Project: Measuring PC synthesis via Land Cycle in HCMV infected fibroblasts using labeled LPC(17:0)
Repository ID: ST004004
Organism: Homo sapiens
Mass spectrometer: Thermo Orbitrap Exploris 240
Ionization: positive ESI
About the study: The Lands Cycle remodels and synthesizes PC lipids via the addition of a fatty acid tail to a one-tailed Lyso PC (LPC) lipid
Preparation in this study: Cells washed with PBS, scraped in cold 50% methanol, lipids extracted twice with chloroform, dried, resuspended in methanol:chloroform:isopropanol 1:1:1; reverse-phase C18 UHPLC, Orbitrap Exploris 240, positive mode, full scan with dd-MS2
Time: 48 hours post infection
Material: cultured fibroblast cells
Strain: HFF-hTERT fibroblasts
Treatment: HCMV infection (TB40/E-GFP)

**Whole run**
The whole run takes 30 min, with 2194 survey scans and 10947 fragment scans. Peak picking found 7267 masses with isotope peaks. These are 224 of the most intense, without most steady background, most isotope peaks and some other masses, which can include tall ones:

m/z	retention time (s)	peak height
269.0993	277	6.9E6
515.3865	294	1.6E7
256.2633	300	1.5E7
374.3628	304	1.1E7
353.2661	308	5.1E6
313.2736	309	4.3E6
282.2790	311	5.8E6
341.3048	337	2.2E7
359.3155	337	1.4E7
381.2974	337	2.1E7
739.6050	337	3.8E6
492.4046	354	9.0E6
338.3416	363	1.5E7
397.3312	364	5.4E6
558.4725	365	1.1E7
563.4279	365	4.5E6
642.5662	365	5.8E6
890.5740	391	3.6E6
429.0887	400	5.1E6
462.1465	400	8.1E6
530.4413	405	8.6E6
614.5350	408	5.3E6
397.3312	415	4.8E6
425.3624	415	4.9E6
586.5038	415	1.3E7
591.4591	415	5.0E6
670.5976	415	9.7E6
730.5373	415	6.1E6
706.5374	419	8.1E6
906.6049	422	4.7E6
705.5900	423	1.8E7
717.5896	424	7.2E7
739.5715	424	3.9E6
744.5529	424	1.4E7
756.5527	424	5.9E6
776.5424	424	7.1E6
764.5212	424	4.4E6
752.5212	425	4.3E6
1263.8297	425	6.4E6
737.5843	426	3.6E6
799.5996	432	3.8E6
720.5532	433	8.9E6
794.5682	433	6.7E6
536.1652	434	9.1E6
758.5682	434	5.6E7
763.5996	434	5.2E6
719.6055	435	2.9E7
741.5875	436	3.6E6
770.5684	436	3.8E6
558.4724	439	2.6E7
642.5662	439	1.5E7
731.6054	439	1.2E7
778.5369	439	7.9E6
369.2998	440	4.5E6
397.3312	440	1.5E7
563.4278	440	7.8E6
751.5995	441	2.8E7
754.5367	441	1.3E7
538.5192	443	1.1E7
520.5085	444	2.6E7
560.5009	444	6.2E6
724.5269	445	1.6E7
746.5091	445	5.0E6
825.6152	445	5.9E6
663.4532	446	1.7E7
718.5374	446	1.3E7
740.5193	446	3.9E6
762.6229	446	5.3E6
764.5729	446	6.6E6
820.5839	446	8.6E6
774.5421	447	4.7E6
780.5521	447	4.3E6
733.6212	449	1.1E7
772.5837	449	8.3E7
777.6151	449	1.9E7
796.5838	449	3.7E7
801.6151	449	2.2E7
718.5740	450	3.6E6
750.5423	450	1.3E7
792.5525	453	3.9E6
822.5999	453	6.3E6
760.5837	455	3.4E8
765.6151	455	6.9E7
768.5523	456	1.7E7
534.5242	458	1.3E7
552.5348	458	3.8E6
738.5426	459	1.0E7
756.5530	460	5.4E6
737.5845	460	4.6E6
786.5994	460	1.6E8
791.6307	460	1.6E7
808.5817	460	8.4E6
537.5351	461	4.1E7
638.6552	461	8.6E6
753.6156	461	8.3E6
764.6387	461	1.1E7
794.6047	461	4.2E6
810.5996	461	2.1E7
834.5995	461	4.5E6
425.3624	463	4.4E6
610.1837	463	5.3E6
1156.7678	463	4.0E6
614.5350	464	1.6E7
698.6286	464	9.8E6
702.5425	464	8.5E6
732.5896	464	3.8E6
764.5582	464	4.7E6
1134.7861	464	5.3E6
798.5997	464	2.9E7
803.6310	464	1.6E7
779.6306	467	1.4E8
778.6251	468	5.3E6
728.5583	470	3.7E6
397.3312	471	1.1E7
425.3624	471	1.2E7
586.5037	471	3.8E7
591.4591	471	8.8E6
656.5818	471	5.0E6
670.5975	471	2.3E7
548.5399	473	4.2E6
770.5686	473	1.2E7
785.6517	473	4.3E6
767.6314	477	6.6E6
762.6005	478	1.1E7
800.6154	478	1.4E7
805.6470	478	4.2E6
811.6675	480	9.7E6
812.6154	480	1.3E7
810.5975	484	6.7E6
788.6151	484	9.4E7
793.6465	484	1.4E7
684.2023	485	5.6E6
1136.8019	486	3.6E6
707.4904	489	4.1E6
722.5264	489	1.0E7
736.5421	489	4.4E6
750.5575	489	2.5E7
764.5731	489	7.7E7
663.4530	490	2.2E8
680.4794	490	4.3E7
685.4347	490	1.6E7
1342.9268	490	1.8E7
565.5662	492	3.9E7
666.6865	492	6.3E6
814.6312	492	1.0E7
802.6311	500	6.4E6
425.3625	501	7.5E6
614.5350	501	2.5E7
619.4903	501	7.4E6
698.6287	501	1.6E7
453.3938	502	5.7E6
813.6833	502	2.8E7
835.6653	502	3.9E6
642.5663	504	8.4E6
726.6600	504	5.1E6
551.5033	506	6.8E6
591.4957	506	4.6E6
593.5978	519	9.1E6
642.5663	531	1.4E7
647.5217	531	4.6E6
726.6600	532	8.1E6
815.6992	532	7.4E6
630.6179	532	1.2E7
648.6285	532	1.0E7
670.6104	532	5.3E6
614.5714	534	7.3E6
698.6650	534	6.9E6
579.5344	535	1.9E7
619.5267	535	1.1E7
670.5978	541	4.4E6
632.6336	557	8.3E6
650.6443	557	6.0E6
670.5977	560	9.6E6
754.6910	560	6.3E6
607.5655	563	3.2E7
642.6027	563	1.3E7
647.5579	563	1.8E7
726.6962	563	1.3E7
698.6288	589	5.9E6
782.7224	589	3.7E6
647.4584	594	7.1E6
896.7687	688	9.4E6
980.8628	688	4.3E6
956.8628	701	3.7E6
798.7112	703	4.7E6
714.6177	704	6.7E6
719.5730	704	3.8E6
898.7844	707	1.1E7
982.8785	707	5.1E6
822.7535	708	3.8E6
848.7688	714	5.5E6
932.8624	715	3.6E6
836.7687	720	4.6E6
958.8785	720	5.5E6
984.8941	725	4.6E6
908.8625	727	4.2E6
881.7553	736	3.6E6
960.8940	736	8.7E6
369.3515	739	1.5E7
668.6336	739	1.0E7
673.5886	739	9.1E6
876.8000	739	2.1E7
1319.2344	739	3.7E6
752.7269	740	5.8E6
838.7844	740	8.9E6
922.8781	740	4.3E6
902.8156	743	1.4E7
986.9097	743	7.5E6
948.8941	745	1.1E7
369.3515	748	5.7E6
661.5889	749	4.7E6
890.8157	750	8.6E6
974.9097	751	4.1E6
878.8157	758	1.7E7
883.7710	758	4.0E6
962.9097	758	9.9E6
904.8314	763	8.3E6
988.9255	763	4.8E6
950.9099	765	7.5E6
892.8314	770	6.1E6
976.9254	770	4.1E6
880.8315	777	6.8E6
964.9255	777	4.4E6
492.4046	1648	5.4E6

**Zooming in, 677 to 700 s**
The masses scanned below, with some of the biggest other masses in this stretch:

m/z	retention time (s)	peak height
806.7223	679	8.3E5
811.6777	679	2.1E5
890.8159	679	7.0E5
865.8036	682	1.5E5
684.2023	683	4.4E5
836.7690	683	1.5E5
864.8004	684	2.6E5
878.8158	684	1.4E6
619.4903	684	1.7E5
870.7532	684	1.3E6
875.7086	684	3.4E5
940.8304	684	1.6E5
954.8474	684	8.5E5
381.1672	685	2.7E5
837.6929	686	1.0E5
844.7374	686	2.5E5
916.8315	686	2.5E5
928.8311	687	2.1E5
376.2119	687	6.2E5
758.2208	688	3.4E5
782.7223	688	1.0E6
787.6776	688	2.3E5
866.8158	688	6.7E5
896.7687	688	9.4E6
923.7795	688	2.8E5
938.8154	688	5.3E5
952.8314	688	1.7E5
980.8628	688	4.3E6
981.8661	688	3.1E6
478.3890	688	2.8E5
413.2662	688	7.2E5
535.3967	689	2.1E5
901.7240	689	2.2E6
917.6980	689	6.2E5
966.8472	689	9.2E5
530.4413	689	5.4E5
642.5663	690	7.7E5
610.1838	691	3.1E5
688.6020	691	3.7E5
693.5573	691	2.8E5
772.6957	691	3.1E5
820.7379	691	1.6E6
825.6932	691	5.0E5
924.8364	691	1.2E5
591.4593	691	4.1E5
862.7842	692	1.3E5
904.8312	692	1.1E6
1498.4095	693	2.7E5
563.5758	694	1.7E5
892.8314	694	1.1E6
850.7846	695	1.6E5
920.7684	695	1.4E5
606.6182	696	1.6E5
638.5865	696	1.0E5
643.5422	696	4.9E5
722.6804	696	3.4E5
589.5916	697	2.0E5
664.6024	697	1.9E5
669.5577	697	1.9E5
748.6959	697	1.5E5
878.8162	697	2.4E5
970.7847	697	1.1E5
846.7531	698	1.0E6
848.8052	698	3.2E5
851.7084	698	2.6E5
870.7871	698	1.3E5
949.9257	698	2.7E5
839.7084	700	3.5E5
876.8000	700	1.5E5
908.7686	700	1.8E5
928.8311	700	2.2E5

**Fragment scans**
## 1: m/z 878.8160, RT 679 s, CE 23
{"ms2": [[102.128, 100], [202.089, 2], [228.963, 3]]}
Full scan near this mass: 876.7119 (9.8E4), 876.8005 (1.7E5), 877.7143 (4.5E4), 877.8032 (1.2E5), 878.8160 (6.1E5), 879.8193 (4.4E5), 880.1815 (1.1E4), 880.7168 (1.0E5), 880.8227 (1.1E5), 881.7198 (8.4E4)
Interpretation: Tentative composition C55H108NO6+. Likely class: Glycerolipids.

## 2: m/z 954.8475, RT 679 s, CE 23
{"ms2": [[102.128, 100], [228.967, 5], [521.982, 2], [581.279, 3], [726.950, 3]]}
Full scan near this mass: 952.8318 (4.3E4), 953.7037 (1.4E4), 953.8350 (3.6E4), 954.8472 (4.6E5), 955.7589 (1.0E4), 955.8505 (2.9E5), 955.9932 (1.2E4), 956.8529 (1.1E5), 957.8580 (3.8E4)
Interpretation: Ion formula C61H112NO6+; adduct and structure open. Likely class: Glycerolipids.

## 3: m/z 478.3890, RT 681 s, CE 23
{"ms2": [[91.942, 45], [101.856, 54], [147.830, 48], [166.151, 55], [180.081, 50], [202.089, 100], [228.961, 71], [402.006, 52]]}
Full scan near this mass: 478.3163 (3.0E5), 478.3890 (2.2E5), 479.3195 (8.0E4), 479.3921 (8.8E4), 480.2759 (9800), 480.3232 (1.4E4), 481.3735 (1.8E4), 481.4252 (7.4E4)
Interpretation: Tentative composition C29H52NO4+. A better scan would help confirm this. Some main peaks are unassigned, so the spectrum may be mixed. The spectrum may be mixed.

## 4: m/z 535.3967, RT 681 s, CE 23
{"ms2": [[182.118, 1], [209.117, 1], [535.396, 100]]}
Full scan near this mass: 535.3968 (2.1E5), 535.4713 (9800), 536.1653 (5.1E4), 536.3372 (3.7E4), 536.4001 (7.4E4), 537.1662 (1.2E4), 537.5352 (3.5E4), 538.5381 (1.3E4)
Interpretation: Ion C30H56NaO6+, likely [M+Na]+ of C30H56O6; structure open. This ion alone may not settle the call.
Peak assignments:
- 209.117 = C12H17O3+
- 535.396 = C30H56NaO6+ (precursor)

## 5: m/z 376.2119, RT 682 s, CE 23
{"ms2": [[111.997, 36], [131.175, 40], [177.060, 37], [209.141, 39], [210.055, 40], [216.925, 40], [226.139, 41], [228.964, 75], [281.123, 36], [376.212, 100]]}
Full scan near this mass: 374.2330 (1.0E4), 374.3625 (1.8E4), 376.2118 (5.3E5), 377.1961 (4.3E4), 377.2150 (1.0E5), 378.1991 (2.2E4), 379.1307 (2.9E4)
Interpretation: Tentative composition C21H30NO5+. A better scan would help confirm this. Some main peaks are unassigned, so the spectrum may be mixed.

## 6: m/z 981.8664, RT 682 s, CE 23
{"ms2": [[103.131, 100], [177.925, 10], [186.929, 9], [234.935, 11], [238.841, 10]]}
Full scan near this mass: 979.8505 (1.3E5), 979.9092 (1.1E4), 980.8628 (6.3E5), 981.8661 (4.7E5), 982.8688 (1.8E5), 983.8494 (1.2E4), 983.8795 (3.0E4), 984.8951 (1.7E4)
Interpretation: Tentative composition C63H114NO6+. What was isolated is the M+1 isotope of that ion.

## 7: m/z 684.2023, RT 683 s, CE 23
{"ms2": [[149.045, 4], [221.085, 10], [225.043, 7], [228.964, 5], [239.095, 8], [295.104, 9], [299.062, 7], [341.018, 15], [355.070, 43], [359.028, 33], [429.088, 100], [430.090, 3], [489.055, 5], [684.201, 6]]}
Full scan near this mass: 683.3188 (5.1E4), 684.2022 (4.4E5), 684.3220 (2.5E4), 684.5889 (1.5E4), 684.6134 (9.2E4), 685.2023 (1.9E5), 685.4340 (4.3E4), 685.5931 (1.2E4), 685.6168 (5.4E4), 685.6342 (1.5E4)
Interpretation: Likely siloxane background ion.

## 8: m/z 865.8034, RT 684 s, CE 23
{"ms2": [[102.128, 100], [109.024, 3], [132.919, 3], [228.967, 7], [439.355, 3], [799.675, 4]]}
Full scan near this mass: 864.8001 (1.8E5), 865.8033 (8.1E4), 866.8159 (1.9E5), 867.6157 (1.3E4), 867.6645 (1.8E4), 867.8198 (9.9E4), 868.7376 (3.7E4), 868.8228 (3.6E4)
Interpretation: Tentative composition C54H106NO6+. What was isolated is the M+1 isotope of that ion.

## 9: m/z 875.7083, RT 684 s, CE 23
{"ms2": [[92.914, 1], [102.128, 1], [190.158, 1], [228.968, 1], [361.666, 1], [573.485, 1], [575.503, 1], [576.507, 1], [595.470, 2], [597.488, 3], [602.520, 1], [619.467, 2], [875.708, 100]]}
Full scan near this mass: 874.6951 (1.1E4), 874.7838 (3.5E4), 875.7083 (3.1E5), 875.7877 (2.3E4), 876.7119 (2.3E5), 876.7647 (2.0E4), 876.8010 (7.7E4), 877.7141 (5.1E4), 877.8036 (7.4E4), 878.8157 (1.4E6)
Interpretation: Ion C55H96NaO6+, likely [M+Na]+ of C55H96O6; structure open. Likely class: Glycerolipids.
Peak assignments:
- 573.485 = C35H66NaO4+
- 575.503 = C37H67O4+
- 595.470 = C37H64NaO4+
- 597.488 = C39H65O4+
- 875.708 = C55H96NaO6+ (precursor)

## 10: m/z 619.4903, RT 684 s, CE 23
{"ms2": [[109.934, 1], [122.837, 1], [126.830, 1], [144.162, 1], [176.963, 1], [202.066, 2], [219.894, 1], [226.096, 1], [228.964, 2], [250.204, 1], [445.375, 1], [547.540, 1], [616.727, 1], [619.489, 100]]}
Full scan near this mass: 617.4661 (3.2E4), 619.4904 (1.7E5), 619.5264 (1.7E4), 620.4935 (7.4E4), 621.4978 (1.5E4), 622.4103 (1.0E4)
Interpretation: Ion formula C36H68NaO6+; adduct and structure open. This ion alone may not settle the call.

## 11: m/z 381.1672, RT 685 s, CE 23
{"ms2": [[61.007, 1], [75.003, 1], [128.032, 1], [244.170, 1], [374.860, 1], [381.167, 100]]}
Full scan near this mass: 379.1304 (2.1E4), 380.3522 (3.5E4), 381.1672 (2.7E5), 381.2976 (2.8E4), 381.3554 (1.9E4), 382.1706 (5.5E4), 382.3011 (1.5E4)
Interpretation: Tentative composition C21H26NaO5+. A better scan would help confirm this.

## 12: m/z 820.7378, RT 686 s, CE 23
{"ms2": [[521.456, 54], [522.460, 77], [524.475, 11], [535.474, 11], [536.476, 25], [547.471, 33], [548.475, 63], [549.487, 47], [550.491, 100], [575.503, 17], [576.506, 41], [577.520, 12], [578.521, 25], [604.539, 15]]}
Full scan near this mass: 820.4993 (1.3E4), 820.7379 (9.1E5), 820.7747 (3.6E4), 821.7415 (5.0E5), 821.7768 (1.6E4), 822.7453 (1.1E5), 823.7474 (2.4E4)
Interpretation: [M+NH4]+ of TG 48:2, C51H94O6 (rule-based lipid annotation).
Peak assignments:
- 521.456 = C33H61O4+
- 535.474 = C34H63O4+
- 547.471 = C35H63O4+
- 549.487 = C35H65O4+
- 575.503 = C37H67O4+
- 577.520 = C37H69O4+

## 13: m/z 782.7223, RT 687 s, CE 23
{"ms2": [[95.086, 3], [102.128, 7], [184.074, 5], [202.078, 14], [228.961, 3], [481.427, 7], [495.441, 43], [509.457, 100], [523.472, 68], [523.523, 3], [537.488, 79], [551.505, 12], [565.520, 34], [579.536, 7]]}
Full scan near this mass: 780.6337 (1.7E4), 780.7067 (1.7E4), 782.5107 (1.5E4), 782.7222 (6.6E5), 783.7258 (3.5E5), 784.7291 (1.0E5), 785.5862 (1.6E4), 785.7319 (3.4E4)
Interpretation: [M+NH4]+ of TG 45:0, C48H92O6 (rule-based lipid annotation). Only the total of carbons and double bonds is known.
Peak assignments:
- 102.128 = C6H16N+
- 495.441 = C31H59O4+
- 509.457 = C32H61O4+
- 523.472 = C33H63O4+
- 537.488 = C34H65O4+
- 551.505 = C35H67O4+
- 565.520 = C36H69O4+
- 579.536 = C37H71O4+

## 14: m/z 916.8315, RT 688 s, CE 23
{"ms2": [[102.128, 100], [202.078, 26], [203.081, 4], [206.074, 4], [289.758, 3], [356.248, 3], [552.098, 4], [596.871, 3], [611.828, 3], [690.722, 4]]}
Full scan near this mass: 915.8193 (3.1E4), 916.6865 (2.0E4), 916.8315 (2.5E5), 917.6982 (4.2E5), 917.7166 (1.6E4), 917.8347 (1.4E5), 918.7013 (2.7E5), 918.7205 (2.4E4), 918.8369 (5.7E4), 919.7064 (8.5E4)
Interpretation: Tentative composition C58H110NO6+.
Peak assignments:
- 202.078 = C16H10+•

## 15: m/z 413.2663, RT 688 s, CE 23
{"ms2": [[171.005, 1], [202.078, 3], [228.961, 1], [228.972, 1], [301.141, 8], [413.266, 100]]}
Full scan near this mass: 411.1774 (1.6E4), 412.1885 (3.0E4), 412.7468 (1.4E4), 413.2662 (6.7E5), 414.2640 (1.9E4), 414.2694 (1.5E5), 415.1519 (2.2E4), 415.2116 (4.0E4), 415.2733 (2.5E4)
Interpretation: Tentatively Diisooctyl phthalate, CC(C)CCCCCOC(=O)c1ccccc1C(=O)OCCCCCC(C)C or a related isomer (C24H38O4, [M+Na]+). Likely class: Benzene and substituted derivatives.
Peak assignments:
- 301.141 = C16H22NaO4+
- 413.266 = C24H38NaO4+ (precursor)

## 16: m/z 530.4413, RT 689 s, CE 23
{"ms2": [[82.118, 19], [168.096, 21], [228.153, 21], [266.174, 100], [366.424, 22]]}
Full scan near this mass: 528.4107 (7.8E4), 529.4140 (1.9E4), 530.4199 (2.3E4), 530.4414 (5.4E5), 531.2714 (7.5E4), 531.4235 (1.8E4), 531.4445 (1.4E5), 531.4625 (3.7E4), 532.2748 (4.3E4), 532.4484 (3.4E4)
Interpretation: Tentative composition C30H60NO6+.
Peak assignments:
- 266.174 = C15H24NO3+

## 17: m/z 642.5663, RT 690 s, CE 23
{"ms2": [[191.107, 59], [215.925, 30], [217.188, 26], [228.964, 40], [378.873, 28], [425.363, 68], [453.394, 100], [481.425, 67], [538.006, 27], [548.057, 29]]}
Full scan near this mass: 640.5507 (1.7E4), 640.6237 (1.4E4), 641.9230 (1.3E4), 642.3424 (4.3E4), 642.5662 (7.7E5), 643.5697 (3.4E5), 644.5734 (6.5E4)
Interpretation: Ion C38H76NO6+, likely [M+NH4]+ of C38H72O6; structure open. Likely class: Glycerolipids.
Peak assignments:
- 191.107 = C12H15O2+
- 425.363 = C26H49O4+
- 453.394 = C28H53O4+
- 481.425 = C30H57O4+

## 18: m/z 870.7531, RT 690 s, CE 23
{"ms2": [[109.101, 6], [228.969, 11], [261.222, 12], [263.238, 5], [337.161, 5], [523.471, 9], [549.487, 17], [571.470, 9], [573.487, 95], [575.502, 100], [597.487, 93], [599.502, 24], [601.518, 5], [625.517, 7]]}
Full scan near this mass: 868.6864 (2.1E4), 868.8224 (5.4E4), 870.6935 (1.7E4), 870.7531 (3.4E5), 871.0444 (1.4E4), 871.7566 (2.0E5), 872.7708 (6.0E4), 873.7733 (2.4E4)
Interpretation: Comes out with scan 9, and the two masses fit one molecule, C55H96O6, as [M+Na]+ there and [M+NH4]+ here. Level 3: TG 52:5 | C55H96O6 | [M+NH4]+.
Peak assignments:
- 109.101 = C8H13+
- 261.222 = C18H29O+
- 263.238 = C18H31O+
- 523.471 = C33H63O4+
- 549.487 = C35H65O4+
- 573.487 = C37H65O4+
- 575.502 = C37H67O4+
- 597.487 = C39H65O4+
- 599.502 = C39H67O4+
- 601.518 = C39H69O4+
- 625.517 = C41H69O4+

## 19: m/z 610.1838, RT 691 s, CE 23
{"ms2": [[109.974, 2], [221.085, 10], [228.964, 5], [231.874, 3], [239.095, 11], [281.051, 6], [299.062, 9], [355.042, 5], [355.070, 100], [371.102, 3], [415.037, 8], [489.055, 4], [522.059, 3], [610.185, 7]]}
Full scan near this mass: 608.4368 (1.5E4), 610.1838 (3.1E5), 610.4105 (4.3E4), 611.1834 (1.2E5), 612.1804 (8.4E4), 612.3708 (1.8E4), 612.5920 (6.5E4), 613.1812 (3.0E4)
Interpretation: Likely siloxane background ion.

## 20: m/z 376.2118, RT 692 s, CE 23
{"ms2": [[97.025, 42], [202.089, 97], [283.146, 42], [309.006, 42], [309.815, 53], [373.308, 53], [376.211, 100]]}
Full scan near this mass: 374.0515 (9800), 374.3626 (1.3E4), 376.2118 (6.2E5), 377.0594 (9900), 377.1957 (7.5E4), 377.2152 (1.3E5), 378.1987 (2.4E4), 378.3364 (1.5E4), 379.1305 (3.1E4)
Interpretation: Tentative composition C21H30NO5+. A better scan would help confirm this. Some main peaks are unassigned, so the spectrum may be mixed.

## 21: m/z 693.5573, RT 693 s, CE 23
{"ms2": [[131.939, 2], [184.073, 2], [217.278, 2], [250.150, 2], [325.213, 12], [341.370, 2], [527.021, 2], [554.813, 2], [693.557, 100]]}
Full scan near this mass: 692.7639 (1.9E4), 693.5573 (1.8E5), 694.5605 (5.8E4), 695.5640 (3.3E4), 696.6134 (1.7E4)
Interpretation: Tentative composition C47H74NaO2+. A better scan would help confirm this.

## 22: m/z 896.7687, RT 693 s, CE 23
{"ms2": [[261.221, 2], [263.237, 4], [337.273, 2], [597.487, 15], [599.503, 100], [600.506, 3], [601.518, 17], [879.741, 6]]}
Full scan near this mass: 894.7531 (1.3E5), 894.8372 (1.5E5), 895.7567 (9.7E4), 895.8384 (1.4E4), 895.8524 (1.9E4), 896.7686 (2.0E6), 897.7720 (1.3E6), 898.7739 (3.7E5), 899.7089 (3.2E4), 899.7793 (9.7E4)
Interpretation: Lipid: TG 54:6 (C57H98O6, [M+NH4]+).
Peak assignments:
- 263.237 = C18H31O+
- 597.487 = C39H65O4+
- 599.503 = C39H67O4+
- 601.518 = C39H69O4+
- 879.741 = C57H99O6+ (NH3 lost)

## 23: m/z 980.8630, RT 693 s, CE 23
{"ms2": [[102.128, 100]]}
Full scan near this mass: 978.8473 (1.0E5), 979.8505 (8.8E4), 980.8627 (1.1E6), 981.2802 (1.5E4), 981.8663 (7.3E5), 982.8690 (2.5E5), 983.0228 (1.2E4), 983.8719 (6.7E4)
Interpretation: Tentative composition C63H114NO6+.

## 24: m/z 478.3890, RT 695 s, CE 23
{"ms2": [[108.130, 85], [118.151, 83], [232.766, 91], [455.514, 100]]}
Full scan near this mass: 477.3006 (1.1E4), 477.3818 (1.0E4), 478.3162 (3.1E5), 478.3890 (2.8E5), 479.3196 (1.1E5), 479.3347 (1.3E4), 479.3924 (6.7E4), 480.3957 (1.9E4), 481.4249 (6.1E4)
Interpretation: Tentative composition C29H52NO4+. Some main peaks are unassigned, so the spectrum may be mixed. The spectrum may be mixed.

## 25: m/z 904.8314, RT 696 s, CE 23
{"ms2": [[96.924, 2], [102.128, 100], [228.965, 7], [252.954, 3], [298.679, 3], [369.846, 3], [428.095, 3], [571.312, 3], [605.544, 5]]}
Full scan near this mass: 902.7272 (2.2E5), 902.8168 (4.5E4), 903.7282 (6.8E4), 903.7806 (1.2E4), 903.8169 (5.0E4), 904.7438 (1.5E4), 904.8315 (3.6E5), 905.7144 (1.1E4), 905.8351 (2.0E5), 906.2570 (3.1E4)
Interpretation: Ion formula C57H110NO6+; adduct and structure open. Likely class: Glycerolipids. A better scan would help confirm this.

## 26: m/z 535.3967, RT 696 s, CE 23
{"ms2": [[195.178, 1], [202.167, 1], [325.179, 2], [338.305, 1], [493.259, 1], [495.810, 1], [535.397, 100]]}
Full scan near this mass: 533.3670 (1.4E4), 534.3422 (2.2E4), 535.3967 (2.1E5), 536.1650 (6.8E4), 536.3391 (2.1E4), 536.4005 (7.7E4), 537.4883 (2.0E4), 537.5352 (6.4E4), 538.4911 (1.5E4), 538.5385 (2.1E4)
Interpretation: Tentative composition C30H56NaO6+. This ion alone may not settle the call.

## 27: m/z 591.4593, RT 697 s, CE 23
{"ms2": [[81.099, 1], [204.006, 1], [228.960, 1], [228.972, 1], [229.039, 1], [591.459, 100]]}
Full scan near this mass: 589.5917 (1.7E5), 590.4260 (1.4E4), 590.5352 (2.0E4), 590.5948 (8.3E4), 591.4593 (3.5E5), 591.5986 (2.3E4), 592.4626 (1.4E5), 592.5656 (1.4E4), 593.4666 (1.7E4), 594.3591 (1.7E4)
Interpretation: Ion formula C34H64NaO6+; adduct and structure open. This ion alone may not settle the call.

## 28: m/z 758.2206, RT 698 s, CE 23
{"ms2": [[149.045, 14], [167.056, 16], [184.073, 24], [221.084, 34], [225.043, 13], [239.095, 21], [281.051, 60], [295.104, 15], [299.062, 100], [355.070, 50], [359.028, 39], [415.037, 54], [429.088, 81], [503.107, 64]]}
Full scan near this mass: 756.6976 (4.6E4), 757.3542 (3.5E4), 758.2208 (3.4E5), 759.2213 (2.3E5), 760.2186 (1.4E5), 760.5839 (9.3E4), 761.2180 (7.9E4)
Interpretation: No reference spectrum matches. Formula: undetermined.

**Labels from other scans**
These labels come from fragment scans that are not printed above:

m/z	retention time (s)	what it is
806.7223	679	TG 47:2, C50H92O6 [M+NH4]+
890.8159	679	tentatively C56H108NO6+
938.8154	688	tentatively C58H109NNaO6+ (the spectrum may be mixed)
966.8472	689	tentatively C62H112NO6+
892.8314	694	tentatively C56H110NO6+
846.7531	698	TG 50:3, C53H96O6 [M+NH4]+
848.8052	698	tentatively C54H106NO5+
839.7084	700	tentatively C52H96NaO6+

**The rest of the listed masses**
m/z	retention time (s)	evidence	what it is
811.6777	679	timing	probably [M+Na]+ of the molecule that gives 806.7223 (TG 47:2)
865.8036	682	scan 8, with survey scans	probably an isotope peak of 864.8004
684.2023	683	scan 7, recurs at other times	probably a siloxane background ion (perhaps background, or a peak's tail)
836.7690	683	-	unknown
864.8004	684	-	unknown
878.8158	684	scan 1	tentatively C55H108NO6+
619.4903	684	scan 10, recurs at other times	probably C36H68NaO6+ (perhaps background, or a peak's tail)
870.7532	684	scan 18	TG 52:5, C55H96O6 [M+NH4]+
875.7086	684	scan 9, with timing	probably [M+Na]+ of the molecule that gives 870.7532 (TG 52:5)
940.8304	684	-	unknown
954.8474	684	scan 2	C61H112NO6+
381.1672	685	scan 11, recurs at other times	tentatively C21H26NaO5+ (perhaps background, or a peak's tail)
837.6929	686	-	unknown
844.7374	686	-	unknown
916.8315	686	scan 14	tentatively C58H110NO6+
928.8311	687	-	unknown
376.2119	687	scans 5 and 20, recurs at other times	tentatively C21H30NO5+ (the spectrum may be mixed) (perhaps background, or a peak's tail)
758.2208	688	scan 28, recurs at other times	unknown (perhaps background, or a peak's tail)
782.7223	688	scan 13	TG 45:0, C48H92O6 [M+NH4]+
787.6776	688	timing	probably [M+Na]+ of the molecule that gives 782.7223 (TG 45:0)
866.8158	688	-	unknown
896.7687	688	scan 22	TG 54:6, C57H98O6 [M+NH4]+
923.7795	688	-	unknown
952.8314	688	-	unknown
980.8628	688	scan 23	tentatively C63H114NO6+
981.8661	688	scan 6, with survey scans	probably an isotope peak of 980.8628
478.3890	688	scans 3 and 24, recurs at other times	tentatively C29H52NO4+ (the spectrum may be mixed) (perhaps background, or a peak's tail)
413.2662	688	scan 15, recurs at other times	tentatively Diisooctyl phthalate or an isomer, C24H38O4 [M+Na]+, usually a lab contaminant (perhaps background, or a peak's tail)
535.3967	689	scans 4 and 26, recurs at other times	probably C30H56O6 [M+Na]+ (perhaps background, or a peak's tail)
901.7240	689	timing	probably [M+Na]+ of the molecule that gives 896.7687 (TG 54:6)
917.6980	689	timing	probably [M+K]+ of the molecule that gives 896.7687 (TG 54:6)
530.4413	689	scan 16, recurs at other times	tentatively C30H60NO6+ (perhaps background, or a peak's tail)
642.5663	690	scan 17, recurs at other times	probably C38H72O6 [M+NH4]+ (perhaps background, or a peak's tail)
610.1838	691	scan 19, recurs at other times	probably a siloxane background ion (perhaps background, or a peak's tail)
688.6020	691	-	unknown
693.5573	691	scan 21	tentatively C47H74NaO2+
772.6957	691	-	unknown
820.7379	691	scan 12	TG 48:2, C51H94O6 [M+NH4]+
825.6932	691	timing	probably [M+Na]+ of the molecule that gives 820.7379 (TG 48:2)
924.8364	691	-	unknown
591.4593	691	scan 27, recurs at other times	probably C34H64NaO6+ (perhaps background, or a peak's tail)
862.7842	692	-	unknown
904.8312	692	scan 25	probably C57H110NO6+
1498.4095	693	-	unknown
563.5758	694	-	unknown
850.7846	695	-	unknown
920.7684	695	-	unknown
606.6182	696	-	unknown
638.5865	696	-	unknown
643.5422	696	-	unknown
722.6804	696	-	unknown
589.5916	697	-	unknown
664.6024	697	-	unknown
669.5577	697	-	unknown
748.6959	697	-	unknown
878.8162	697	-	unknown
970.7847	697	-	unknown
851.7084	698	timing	probably [M+Na]+ of the molecule that gives 846.7531 (TG 50:3)
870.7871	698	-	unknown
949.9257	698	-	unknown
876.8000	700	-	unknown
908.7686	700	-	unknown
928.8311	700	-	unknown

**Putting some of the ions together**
- At 679 s, 2 masses probably come from one molecule, TG 47:2 (C50H92O6): 806.7223 [M+NH4]+ and 811.6777 [M+Na]+.
- At 684 s, 2 masses probably come from one molecule, TG 52:5 (C55H96O6): 870.7532 [M+NH4]+ and 875.7086 [M+Na]+.
- At 688 s, 3 masses probably come from one molecule, TG 54:6 (C57H98O6): 896.7687 [M+NH4]+, 901.7240 [M+Na]+ and 917.6980 [M+K]+.
- At 688 s, 2 masses probably come from one molecule, TG 45:0 (C48H92O6): 782.7223 [M+NH4]+ and 787.6776 [M+Na]+.
- At 691 s, 2 masses probably come from one molecule, TG 48:2 (C51H94O6): 820.7379 [M+NH4]+ and 825.6932 [M+Na]+.
- At 698 s, 2 masses probably come from one molecule, TG 50:3 (C53H96O6): 846.7531 [M+NH4]+ and 851.7084 [M+Na]+.